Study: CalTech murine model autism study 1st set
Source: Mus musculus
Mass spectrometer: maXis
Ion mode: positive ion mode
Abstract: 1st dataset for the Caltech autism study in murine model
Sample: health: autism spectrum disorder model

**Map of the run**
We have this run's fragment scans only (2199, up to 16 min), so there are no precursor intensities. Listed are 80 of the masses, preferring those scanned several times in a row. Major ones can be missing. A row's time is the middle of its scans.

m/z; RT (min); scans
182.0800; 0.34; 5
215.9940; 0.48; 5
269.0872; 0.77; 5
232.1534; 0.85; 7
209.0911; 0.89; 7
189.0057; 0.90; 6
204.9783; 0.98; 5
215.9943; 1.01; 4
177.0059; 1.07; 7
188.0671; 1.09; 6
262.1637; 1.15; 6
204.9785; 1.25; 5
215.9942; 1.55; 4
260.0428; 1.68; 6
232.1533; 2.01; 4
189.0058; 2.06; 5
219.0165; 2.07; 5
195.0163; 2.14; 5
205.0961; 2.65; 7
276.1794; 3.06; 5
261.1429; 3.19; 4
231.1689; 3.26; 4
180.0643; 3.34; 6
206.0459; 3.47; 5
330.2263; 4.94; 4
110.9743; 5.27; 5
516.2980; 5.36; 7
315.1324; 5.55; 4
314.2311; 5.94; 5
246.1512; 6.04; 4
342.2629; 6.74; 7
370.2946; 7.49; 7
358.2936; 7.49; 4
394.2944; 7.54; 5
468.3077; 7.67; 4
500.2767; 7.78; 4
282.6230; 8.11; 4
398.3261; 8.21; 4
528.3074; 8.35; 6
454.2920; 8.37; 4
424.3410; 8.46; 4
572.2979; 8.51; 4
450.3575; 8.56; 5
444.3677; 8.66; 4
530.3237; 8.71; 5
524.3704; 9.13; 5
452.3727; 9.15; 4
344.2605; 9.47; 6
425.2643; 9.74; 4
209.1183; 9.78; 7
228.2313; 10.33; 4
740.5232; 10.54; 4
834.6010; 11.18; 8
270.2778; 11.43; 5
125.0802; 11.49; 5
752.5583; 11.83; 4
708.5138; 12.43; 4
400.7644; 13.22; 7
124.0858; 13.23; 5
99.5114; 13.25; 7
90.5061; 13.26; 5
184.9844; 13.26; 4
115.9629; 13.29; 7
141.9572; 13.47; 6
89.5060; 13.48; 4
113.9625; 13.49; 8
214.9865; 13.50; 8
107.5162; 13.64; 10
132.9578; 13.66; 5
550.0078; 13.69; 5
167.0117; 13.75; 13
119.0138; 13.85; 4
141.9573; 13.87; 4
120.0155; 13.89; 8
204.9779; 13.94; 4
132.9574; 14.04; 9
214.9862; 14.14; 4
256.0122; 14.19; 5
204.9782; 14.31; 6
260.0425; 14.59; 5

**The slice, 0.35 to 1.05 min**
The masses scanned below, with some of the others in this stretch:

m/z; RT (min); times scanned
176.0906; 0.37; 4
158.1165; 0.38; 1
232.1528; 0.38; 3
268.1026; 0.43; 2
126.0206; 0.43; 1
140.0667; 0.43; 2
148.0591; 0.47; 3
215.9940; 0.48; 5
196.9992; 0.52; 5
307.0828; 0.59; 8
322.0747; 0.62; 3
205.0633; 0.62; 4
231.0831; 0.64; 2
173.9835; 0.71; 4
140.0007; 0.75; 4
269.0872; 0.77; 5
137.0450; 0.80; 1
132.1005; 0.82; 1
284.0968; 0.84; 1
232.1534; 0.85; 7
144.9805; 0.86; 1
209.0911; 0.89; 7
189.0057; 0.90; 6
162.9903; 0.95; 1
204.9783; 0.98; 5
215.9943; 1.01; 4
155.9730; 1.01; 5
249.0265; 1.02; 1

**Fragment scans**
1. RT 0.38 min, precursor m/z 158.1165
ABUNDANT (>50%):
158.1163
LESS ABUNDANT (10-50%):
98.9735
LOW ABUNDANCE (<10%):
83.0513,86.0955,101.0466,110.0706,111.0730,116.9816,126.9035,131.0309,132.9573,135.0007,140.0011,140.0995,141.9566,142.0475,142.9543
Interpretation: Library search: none. No formula scored well.

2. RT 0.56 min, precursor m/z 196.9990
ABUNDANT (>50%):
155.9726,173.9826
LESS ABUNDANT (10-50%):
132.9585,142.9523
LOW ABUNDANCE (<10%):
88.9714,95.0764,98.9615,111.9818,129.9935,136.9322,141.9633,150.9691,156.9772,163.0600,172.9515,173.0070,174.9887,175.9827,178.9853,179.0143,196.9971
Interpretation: Likely inorganic or metal-containing ion. (p = 0.80)

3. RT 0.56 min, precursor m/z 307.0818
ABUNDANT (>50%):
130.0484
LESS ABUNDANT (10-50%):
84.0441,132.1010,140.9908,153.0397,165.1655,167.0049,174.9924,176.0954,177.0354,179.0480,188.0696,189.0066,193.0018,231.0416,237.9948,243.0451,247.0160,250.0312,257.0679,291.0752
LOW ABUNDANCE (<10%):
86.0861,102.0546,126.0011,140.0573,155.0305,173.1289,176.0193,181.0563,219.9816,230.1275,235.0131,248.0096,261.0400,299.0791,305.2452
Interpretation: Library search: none. No formula scored well.

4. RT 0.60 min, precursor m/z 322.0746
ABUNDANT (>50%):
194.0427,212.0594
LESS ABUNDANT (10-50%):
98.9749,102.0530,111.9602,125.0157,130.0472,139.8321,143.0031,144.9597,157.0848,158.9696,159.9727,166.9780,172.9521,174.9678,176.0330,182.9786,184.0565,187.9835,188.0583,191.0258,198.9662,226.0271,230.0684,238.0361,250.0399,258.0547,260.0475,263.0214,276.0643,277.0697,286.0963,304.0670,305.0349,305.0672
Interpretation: Tentative composition C11H16NO10+. A better scan would help confirm this. Some main peaks are unassigned, so the spectrum may be mixed.

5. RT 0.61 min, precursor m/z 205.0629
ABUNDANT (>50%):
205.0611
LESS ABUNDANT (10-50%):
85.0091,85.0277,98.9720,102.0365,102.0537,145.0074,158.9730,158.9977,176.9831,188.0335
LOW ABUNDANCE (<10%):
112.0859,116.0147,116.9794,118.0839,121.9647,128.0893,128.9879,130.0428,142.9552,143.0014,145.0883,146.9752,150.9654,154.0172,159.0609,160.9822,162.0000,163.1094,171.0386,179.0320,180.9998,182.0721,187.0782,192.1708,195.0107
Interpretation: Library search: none. No formula scored well.

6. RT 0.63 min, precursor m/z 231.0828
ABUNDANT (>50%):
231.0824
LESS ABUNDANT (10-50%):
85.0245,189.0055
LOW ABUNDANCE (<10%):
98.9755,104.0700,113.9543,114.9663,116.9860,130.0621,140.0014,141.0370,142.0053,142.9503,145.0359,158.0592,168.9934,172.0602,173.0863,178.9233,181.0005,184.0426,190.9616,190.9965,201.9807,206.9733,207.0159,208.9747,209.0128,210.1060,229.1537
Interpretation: Tentative composition C8H16NaO6+. This ion alone may not settle the call.

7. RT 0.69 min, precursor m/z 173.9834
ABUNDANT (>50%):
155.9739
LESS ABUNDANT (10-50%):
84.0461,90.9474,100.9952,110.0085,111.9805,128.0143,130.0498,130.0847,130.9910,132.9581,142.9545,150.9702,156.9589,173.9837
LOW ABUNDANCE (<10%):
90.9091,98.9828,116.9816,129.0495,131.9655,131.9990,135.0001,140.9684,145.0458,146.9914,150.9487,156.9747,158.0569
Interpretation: Likely inorganic or metal-containing ion. A better scan would help confirm this. (p = 0.78)

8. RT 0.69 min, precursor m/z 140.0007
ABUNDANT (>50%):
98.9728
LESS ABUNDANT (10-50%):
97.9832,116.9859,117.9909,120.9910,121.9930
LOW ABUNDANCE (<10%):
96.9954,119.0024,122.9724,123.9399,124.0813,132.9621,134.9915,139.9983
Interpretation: Likely inorganic or metal-containing ion. (p = 0.80)

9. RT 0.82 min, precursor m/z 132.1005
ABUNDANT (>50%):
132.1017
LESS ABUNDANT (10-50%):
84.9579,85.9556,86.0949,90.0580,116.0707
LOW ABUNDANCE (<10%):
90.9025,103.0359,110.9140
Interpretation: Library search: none. No formula scored well. Mass differences fit CH2O2 to 86.0949.

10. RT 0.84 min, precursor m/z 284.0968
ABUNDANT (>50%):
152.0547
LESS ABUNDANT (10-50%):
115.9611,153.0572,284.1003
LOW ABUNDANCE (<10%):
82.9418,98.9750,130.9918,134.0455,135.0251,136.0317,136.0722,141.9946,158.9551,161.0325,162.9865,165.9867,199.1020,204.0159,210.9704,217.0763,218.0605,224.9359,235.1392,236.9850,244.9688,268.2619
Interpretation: C10H14N5O5+; most likely C10H13N5O5 as [M+H]+. No structure assigned. (p = 0.79). Class: Purine nucleosides. A better scan would help confirm this.
Candidates for C10H13N5O5 [M+H]+, with the chance of each:
  Guanosine, Nc1nc2c(ncn2C2OC(CO)C(O)C2O)c(=O)[nH]1: 0.11
  Crotonoside, Nc1nc(O)nc2c1ncn2C1OC(CO)C(O)C1O: 0.04
  not listed: 0.85
Peak assignments:
  134.0455 C5H4N5+
  152.0547 C4H10NO5+
  284.1003 C10H14N5O5+ (precursor)

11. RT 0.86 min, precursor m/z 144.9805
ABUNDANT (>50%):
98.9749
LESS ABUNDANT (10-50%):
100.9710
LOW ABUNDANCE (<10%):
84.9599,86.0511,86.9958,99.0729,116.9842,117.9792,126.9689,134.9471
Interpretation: Reads as calcium adduct ion (CaC3H5O4+). (p = 0.70)

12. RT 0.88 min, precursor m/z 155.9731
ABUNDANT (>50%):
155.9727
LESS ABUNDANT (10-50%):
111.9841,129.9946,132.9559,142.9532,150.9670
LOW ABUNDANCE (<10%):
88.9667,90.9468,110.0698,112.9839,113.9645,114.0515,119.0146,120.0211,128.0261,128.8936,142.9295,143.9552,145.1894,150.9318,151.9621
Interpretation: Likely inorganic or metal-containing ion. (p = 0.80)

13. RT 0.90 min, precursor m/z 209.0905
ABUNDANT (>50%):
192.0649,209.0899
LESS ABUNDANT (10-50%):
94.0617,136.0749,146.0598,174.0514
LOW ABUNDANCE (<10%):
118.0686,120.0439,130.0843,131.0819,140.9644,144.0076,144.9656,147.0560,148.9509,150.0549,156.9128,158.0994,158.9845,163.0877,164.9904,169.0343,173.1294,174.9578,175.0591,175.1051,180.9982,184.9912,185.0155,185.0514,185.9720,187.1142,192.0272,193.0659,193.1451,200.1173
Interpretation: The ion is C10H13N2O3+. A better scan would help confirm this. (p = 0.96).
Peak assignments:
  120.0439 C7H6NO+
  136.0749 C8H10NO+
  146.0598 C9H8NO+
  150.0549 C8H8NO2+
  192.0649 C10H10NO3+
  209.0899 C10H13N2O3+ (precursor)

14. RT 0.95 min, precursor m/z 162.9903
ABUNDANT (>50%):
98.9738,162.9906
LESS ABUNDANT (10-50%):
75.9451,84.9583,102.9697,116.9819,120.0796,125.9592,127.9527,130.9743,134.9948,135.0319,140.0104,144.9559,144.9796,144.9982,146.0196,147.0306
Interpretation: Likely inorganic or metal-containing ion. (p = 0.65)

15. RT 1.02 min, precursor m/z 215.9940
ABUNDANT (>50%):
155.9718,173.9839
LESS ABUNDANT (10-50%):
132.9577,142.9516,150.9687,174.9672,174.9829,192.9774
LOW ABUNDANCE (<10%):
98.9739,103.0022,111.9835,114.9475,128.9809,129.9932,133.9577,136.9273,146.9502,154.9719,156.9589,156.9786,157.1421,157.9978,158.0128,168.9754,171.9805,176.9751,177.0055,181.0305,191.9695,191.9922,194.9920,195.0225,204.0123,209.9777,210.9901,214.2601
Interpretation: Likely inorganic or metal-containing ion. (p = 0.80)

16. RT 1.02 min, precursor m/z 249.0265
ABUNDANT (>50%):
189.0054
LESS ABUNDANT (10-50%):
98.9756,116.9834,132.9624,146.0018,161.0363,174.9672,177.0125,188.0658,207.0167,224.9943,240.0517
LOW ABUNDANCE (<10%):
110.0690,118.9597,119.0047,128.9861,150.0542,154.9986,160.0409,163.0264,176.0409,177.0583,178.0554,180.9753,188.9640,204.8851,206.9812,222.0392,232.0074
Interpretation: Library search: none. No formula scored well. Mass differences fit C2H2O to 207.0167, C2H4O2 to 189.0054, C5H8O4 to 116.9834.

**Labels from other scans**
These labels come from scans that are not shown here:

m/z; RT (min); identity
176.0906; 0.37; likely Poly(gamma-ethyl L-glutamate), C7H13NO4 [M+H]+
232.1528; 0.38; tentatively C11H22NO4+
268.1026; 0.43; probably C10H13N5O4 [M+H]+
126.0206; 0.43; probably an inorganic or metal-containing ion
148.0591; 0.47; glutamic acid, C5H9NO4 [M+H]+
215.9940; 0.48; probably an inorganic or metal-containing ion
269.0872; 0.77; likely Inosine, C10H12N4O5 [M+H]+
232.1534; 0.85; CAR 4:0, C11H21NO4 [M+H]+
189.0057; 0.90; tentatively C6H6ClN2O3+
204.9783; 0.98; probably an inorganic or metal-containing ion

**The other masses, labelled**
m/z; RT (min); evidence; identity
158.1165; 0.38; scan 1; unlabelled
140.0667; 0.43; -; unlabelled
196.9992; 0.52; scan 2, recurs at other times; probably an inorganic or metal-containing ion (perhaps background, or a peak's tail)
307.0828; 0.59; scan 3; unlabelled
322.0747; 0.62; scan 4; tentatively C11H16NO10+ (the spectrum may be mixed)
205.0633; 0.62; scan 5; unlabelled
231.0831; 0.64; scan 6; tentatively C8H16NaO6+
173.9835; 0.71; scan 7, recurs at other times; probably an inorganic or metal-containing ion (perhaps background, or a peak's tail)
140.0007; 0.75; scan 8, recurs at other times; probably an inorganic or metal-containing ion (perhaps background, or a peak's tail)
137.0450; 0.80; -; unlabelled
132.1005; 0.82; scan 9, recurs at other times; unlabelled (perhaps background, or a peak's tail)
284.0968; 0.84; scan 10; probably C10H13N5O5 [M+H]+
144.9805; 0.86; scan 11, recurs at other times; probably a calcium adduct ion (perhaps background, or a peak's tail)
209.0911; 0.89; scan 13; probably C10H13N2O3+
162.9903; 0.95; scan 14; probably an inorganic or metal-containing ion
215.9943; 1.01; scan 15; probably an inorganic or metal-containing ion
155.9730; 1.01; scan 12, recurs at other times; probably an inorganic or metal-containing ion (perhaps background, or a peak's tail)
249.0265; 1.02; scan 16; unlabelled